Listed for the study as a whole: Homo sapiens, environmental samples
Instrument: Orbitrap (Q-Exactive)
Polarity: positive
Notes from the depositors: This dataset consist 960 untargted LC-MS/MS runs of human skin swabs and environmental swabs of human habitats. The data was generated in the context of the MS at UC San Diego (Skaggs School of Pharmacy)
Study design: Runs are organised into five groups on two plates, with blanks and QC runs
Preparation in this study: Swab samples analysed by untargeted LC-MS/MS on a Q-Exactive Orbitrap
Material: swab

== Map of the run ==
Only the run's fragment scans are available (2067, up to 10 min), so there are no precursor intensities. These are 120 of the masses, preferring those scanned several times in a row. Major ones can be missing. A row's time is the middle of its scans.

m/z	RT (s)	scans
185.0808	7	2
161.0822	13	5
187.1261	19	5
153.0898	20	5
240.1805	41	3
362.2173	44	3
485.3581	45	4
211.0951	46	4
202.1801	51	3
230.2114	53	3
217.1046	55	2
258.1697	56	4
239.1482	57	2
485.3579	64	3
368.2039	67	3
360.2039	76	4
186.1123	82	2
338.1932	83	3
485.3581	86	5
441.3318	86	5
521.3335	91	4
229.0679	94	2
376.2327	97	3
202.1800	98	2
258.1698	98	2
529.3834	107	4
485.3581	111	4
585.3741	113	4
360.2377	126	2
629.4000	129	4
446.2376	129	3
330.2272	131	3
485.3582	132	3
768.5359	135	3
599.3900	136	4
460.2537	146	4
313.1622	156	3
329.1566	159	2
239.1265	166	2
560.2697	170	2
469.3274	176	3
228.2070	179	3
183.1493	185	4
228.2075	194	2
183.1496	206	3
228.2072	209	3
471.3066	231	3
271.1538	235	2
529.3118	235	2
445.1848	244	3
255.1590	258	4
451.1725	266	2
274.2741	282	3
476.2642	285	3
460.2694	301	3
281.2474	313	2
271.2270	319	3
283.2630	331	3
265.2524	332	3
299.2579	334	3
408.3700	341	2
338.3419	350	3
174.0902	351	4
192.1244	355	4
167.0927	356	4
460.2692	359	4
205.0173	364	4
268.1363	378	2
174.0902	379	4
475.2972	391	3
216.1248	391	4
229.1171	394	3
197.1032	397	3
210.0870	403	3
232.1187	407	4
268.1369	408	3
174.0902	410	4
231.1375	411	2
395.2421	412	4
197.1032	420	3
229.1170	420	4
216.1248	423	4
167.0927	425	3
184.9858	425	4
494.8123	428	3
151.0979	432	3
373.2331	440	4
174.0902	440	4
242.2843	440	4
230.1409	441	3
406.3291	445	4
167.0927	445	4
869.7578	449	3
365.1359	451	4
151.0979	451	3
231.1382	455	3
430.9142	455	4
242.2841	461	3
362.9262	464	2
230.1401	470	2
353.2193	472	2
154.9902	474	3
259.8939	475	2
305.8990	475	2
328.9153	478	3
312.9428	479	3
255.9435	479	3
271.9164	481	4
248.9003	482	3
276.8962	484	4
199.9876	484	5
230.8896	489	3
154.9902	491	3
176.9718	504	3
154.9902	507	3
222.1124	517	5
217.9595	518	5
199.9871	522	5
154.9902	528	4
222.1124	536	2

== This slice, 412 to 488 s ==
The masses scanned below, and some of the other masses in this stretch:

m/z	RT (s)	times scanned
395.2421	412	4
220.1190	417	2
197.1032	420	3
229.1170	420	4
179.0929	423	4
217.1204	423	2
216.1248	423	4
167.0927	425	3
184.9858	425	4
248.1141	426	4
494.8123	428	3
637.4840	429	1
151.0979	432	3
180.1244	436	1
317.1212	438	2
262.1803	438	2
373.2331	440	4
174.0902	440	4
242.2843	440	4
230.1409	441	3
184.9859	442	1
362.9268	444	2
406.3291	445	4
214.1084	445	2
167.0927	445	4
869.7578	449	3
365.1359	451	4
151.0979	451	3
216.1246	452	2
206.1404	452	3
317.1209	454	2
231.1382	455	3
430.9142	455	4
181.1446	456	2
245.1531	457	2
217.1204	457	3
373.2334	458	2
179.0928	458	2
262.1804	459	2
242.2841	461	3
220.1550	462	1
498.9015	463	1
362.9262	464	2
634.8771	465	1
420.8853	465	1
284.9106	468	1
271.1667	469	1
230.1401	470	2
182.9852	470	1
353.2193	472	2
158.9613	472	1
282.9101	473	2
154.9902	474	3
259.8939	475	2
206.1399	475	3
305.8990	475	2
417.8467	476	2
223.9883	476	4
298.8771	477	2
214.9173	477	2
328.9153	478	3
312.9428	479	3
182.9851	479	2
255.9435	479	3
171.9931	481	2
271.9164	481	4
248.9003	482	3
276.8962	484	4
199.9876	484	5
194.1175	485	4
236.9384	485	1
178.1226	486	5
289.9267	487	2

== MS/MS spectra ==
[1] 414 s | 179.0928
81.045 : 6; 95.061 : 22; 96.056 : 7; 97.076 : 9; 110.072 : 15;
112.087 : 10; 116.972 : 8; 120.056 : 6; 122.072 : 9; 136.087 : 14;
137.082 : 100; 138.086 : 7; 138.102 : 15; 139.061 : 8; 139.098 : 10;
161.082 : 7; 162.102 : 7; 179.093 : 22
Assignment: C8H11N4O+; most likely C8H10N4O as [M+H]+. No structure assigned. Estimated probability 0.84.
Peak assignments: m/z 81.045 C4H5N2+ (loss of C4H6N2O) | m/z 95.061 C5H7N2+ (loss of C3H4N2O) | m/z 96.056 C4H6N3+ (loss of C4H5NO) | m/z 97.076 C5H9N2+ (loss of C3H2N2O) | m/z 110.072 C5H8N3+ (loss of C3H3NO) | m/z 112.087 C5H10N3+ (loss of C3HNO) | m/z 120.056 C6H6N3+ (loss of C2H5NO) | m/z 122.072 C6H8N3+ (loss of C2H3NO) | m/z 136.087 C7H10N3+ (loss of HNCO) | m/z 137.082 C6H9N4+ (loss of C2H2O) | m/z 139.061 C5H7N4O+ (loss of C3H4) | m/z 161.082 C8H9N4+ (loss of H2O) | m/z 179.093 C8H11N4O+ precursor

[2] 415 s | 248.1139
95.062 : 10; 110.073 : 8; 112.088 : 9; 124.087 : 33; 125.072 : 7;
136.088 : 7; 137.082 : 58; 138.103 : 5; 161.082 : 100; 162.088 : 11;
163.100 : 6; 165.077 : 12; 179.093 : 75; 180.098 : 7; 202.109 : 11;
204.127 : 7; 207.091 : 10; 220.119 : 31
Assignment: Best ion formula, uncertain: C11H14N5O2+. Estimated probability 0.61.
Peak assignments: m/z 124.087 C6H10N3+ | m/z 137.082 C6H9N4+ | m/z 138.103 C7H12N3+ | m/z 161.082 C8H9N4+ (loss of C3H5NO2) | m/z 165.077 C7H9N4O+ (loss of C4H5NO) | m/z 179.093 C8H11N4O+ (loss of C3H3NO) | m/z 202.109 C10H12N5+ (loss of CH2O2) | m/z 220.119 C10H14N5O+ (loss of CO)

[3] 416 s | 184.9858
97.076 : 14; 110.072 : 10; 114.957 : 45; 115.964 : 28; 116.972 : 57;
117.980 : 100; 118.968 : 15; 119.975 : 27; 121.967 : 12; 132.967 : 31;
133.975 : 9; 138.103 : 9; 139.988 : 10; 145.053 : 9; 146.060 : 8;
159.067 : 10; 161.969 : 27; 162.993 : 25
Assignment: Likely inorganic or metal-containing ion. Estimated probability 0.80.

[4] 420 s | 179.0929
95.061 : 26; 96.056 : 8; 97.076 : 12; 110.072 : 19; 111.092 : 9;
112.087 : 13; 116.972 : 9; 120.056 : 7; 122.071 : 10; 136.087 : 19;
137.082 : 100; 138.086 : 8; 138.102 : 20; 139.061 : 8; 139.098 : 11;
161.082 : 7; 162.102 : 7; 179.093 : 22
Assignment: C8H11N4O+; most likely C8H10N4O as [M+H]+. No structure assigned. Estimated probability 0.83.
Peak assignments: m/z 95.061 C5H7N2+ (loss of C3H4N2O) | m/z 96.056 C4H6N3+ (loss of C4H5NO) | m/z 97.076 C5H9N2+ (loss of C3H2N2O) | m/z 110.072 C5H8N3+ (loss of C3H3NO) | m/z 111.092 C6H11N2+ (loss of C2N2O) | m/z 112.087 C5H10N3+ (loss of C3HNO) | m/z 120.056 C6H6N3+ (loss of C2H5NO) | m/z 122.071 C6H8N3+ (loss of C2H3NO) | m/z 136.087 C7H10N3+ (loss of HNCO) | m/z 137.082 C6H9N4+ (loss of C2H2O) | m/z 139.061 C5H7N4O+ (loss of C3H4) | m/z 161.082 C8H9N4+ (loss of H2O) | m/z 179.093 C8H11N4O+ precursor

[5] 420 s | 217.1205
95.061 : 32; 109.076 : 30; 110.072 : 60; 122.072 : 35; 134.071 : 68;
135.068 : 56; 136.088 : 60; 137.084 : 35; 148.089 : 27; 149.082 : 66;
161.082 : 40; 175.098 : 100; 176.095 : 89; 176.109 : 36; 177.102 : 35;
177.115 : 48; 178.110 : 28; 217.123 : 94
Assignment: By mass alone: 134.071 C7H8N3+, 122.072 C6H8N3+, 109.076 C6H9N2+, 95.061 C5H7N2+.

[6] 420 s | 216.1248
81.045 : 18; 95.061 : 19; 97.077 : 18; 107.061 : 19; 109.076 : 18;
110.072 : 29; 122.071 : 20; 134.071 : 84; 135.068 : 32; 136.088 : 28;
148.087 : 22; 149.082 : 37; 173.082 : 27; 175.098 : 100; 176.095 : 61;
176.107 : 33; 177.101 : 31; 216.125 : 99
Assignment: Composition C11H14N5+; not identified further. This scan alone may not settle the call. Estimated probability 0.96.
Peak assignments: m/z 81.045 C4H5N2+ | m/z 95.061 C5H7N2+ | m/z 97.077 C5H9N2+ | m/z 107.061 C6H7N2+ | m/z 109.076 C6H9N2+ | m/z 110.072 C5H8N3+ | m/z 122.071 C6H8N3+ (loss of C5H6N2) | m/z 134.071 C7H8N3+ (loss of C4H6N2) | m/z 148.087 C8H10N3+ (loss of C3H4N2) | m/z 149.082 C7H9N4+ (loss of C4H5N) | m/z 173.082 C9H9N4+ (loss of C2H5N) | m/z 175.098 C9H11N4+ (loss of C2H3N) | m/z 216.125 C11H14N5+ precursor

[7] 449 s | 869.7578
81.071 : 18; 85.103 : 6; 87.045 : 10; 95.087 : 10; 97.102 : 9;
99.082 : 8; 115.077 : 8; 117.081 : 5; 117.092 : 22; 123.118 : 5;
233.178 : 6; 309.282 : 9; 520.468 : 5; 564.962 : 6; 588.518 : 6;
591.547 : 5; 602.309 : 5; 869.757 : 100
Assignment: Best ion formula, uncertain: C56H101O6+. This scan alone may not settle the call.

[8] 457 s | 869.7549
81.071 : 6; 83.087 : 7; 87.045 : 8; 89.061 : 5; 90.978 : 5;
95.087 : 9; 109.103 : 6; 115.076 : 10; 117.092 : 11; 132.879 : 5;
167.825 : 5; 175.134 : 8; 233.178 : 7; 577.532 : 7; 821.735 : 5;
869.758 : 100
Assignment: Best ion formula, uncertain: C56H101O6+. This scan alone may not settle the call.

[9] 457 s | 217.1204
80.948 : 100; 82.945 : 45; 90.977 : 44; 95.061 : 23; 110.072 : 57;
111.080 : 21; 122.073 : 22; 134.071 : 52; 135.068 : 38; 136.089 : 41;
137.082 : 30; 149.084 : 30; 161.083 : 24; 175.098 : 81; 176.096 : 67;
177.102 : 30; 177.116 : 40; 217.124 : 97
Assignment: By mass alone: 134.071 C7H8N3+, 95.061 C5H7N2+.

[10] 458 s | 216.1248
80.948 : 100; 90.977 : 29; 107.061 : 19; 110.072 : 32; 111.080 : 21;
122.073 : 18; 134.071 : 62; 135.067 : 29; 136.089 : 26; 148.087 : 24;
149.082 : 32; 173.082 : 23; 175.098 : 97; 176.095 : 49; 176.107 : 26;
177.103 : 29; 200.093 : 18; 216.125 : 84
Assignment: Composition C11H14N5+; not identified further. Another ion of the same compound would help confirm this. Estimated probability 0.95.
Peak assignments: m/z 107.061 C6H7N2+ | m/z 110.072 C5H8N3+ | m/z 134.071 C7H8N3+ (loss of C4H6N2) | m/z 135.067 C6H7N4+ (loss of C5H7N) | m/z 148.087 C8H10N3+ (loss of C3H4N2) | m/z 149.082 C7H9N4+ (loss of C4H5N) | m/z 173.082 C9H9N4+ (loss of C2H5N) | m/z 175.098 C9H11N4+ (loss of C2H3N) | m/z 176.107 C9H12N4+• | m/z 200.093 C10H10N5+ (loss of CH4) | m/z 216.125 C11H14N5+ precursor

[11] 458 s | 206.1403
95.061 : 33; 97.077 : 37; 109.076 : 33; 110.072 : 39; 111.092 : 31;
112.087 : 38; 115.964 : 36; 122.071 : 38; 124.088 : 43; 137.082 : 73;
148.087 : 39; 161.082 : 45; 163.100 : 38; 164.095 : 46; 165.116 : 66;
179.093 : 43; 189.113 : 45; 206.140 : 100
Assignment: Best ion formula, uncertain: C10H16N5+. Estimated probability 0.68.
Peak assignments: m/z 95.061 C5H7N2+ | m/z 97.077 C5H9N2+ | m/z 109.076 C6H9N2+ (loss of C4H7N3) | m/z 110.072 C5H8N3+ (loss of C5H8N2) | m/z 111.092 C6H11N2+ (loss of C4H5N3) | m/z 112.087 C5H10N3+ (loss of C5H6N2) | m/z 122.071 C6H8N3+ (loss of C4H8N2) | m/z 137.082 C6H9N4+ (loss of C4H7N) | m/z 148.087 C8H10N3+ (loss of C2H6N2) | m/z 161.082 C8H9N4+ (loss of C2H7N) | m/z 189.113 C10H13N4+ (loss of NH3) | m/z 206.140 C10H16N5+ precursor

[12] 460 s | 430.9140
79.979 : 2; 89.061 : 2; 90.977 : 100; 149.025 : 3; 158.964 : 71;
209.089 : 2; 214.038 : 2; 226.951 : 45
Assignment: Likely salt cluster ion. Estimated probability 0.84.

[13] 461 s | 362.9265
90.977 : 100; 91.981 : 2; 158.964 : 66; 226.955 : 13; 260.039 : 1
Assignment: Likely salt cluster ion. Estimated probability 0.94.

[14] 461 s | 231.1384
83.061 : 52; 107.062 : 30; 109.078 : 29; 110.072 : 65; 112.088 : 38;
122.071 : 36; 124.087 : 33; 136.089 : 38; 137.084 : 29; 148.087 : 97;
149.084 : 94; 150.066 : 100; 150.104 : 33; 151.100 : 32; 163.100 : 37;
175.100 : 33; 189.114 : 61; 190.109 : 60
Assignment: By mass alone: 124.087 C6H10N3+, 83.061 C4H7N2+.

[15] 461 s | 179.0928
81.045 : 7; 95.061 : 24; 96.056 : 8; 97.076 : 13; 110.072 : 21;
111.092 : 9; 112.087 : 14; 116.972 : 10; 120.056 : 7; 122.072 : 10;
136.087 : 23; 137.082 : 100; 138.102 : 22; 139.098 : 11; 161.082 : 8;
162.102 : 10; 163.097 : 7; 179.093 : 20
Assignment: C8H11N4O+; most likely C8H10N4O as [M+H]+. No structure assigned. Estimated probability 0.83.
Peak assignments: m/z 81.045 C4H5N2+ (loss of C4H6N2O) | m/z 95.061 C5H7N2+ (loss of C3H4N2O) | m/z 96.056 C4H6N3+ (loss of C4H5NO) | m/z 97.076 C5H9N2+ (loss of C3H2N2O) | m/z 110.072 C5H8N3+ (loss of C3H3NO) | m/z 111.092 C6H11N2+ (loss of C2N2O) | m/z 112.087 C5H10N3+ (loss of C3HNO) | m/z 120.056 C6H6N3+ (loss of C2H5NO) | m/z 122.072 C6H8N3+ (loss of C2H3NO) | m/z 136.087 C7H10N3+ (loss of HNCO) | m/z 137.082 C6H9N4+ (loss of C2H2O) | m/z 161.082 C8H9N4+ (loss of H2O) | m/z 179.093 C8H11N4O+ precursor

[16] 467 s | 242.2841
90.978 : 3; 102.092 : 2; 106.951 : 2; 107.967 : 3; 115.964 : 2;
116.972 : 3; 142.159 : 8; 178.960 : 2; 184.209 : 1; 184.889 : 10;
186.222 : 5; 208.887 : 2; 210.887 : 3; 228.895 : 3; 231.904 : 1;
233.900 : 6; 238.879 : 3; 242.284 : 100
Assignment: Best ion formula, uncertain: C16H36N+.

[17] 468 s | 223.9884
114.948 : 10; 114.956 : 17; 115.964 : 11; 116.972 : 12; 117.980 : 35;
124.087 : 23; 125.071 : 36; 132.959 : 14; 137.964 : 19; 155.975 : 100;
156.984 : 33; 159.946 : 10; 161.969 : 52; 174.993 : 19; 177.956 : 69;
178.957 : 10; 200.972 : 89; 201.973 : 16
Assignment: Likely inorganic or metal-containing ion. Estimated probability 0.80.

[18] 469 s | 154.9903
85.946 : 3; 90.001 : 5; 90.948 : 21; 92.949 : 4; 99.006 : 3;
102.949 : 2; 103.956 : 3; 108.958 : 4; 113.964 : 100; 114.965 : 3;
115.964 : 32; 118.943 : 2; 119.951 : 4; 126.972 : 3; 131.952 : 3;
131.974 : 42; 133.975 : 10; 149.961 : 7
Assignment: Likely inorganic or metal-containing ion. Estimated probability 0.80.

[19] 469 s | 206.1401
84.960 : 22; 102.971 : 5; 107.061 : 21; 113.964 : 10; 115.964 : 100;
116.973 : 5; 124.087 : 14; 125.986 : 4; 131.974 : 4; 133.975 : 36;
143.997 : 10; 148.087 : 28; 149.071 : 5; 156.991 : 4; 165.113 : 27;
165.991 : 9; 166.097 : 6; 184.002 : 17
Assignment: Composition C10H16N5+; not identified further. This scan alone may not settle the call. Some main peaks are unassigned, so the spectrum may be mixed.

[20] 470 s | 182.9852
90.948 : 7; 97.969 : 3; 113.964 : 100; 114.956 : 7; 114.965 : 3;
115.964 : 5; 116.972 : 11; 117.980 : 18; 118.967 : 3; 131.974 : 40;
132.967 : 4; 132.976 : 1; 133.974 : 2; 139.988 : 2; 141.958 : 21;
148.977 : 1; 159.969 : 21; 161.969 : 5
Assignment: Likely inorganic or metal-containing ion. Estimated probability 0.80.

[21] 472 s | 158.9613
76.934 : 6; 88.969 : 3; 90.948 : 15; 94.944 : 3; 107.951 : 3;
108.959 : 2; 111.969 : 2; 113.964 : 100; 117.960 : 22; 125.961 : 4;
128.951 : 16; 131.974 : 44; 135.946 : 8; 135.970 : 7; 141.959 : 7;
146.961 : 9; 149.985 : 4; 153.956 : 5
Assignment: Likely salt cluster ion. Estimated probability 0.80.

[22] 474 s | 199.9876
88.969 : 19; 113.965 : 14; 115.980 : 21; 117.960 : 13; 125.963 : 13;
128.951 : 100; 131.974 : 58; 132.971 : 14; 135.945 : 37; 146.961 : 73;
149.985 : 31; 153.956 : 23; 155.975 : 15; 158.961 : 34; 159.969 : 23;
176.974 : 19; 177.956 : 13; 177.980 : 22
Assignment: Likely inorganic or metal-containing ion. Estimated probability 0.80.

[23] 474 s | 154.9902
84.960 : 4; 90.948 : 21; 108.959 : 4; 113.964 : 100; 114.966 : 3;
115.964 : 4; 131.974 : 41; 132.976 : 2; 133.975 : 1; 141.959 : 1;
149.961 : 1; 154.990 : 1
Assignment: Likely inorganic or metal-containing ion. Estimated probability 0.80.

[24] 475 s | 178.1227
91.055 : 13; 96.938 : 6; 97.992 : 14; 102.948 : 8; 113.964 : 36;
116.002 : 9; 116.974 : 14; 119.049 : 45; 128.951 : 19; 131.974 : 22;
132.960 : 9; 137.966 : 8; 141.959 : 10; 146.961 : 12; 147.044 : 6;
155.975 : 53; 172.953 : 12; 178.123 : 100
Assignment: Best ion formula, uncertain: C11H16NO+. Some main peaks are unassigned, so the spectrum may be mixed.

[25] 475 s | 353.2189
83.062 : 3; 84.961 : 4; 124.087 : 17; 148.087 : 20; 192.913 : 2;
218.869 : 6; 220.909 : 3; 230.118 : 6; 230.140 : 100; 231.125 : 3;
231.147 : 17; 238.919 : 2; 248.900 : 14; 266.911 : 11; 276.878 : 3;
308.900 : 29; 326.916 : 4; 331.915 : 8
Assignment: Probably not a sample metabolite as such: magnesium adduct ion, MgC13H35N3O4S+. Estimated probability 0.71.

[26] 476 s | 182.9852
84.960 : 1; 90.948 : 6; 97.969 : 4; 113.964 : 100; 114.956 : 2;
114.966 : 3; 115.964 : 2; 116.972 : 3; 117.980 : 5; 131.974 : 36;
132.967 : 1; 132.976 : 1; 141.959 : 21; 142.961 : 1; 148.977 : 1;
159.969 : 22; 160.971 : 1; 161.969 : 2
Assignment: Likely inorganic or metal-containing ion. Estimated probability 0.80.

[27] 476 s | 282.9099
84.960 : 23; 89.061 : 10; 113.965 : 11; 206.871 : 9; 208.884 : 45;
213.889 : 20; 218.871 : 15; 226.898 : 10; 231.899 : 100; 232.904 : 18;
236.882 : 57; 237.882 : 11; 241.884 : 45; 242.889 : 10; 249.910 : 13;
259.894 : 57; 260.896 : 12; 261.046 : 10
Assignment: Likely inorganic or metal-containing ion. Estimated probability 0.80.

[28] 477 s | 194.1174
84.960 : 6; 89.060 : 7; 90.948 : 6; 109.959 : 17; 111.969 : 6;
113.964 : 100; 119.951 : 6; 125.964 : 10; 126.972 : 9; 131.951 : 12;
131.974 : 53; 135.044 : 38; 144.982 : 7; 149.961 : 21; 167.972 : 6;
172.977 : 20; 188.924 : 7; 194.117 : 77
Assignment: Best ion formula, uncertain: C11H16NO2+. Some main peaks are unassigned, so the spectrum may be mixed.

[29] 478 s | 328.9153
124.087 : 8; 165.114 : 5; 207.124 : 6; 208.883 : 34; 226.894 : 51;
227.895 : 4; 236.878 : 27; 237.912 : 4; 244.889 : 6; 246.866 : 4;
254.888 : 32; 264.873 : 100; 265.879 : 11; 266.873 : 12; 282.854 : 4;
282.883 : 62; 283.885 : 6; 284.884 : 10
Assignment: Likely inorganic or metal-containing ion. Estimated probability 0.80.

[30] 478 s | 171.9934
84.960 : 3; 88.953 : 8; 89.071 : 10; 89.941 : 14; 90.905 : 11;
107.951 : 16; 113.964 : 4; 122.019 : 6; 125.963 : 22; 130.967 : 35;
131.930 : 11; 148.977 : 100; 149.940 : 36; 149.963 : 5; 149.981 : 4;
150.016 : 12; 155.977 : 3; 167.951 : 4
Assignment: Likely inorganic or metal-containing ion. Estimated probability 0.80.

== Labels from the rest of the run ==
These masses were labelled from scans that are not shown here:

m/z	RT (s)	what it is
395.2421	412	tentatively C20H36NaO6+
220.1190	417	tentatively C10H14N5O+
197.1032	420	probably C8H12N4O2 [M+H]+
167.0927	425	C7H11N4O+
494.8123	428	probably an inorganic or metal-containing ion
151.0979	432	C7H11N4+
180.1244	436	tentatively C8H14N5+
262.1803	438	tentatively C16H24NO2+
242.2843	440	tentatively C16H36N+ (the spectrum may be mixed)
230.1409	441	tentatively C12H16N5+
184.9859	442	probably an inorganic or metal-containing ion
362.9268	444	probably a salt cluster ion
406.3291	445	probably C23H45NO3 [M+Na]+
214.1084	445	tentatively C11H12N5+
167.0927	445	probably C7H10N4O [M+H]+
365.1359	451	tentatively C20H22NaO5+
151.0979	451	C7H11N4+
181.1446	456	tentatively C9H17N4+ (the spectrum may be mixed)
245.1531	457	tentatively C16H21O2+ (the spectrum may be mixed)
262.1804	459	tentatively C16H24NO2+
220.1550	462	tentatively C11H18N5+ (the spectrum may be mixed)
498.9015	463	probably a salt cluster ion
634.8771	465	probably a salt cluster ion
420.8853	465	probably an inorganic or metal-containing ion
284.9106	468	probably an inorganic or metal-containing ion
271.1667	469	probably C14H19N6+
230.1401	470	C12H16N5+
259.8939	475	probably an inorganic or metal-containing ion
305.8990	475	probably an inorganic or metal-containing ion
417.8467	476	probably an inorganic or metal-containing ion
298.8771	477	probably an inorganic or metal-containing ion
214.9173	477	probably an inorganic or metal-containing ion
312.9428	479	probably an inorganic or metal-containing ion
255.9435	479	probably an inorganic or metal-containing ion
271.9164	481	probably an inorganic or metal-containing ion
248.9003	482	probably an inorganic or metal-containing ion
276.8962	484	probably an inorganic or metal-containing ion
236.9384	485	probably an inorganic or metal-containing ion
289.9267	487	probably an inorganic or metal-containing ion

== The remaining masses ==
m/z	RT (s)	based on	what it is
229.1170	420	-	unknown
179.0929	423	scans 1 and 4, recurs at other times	probably C8H10N4O [M+H]+ (perhaps background, or a peak's tail)
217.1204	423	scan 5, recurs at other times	unknown (perhaps background, or a peak's tail)
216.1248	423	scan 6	probably C11H14N5+
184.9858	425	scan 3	probably an inorganic or metal-containing ion
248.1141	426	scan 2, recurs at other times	tentatively C11H14N5O2+ (perhaps background, or a peak's tail)
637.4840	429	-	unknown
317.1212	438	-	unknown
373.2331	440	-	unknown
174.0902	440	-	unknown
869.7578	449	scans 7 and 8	tentatively C56H101O6+
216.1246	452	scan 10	probably C11H14N5+
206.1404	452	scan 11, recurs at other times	tentatively C10H16N5+ (perhaps background, or a peak's tail)
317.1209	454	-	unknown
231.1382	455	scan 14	unknown
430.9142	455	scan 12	probably a salt cluster ion
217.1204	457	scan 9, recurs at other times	unknown (perhaps background, or a peak's tail)
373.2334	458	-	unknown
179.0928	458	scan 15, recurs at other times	probably C8H10N4O [M+H]+ (perhaps background, or a peak's tail)
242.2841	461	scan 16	tentatively C16H36N+
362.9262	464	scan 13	probably a salt cluster ion
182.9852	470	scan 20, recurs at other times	probably an inorganic or metal-containing ion (perhaps background, or a peak's tail)
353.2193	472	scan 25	probably a magnesium adduct ion
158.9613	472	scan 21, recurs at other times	probably a salt cluster ion (perhaps background, or a peak's tail)
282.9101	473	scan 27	probably an inorganic or metal-containing ion
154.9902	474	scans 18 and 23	probably an inorganic or metal-containing ion
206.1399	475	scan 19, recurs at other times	probably C10H16N5+ (the spectrum may be mixed) (perhaps background, or a peak's tail)
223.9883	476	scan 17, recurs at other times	probably an inorganic or metal-containing ion (perhaps background, or a peak's tail)
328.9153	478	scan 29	probably an inorganic or metal-containing ion
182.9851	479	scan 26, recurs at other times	probably an inorganic or metal-containing ion (perhaps background, or a peak's tail)
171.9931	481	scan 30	probably an inorganic or metal-containing ion
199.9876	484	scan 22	probably an inorganic or metal-containing ion
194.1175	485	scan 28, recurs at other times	tentatively C11H16NO2+ (the spectrum may be mixed) (perhaps background, or a peak's tail)
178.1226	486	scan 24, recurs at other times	tentatively C11H16NO+ (the spectrum may be mixed) (perhaps background, or a peak's tail)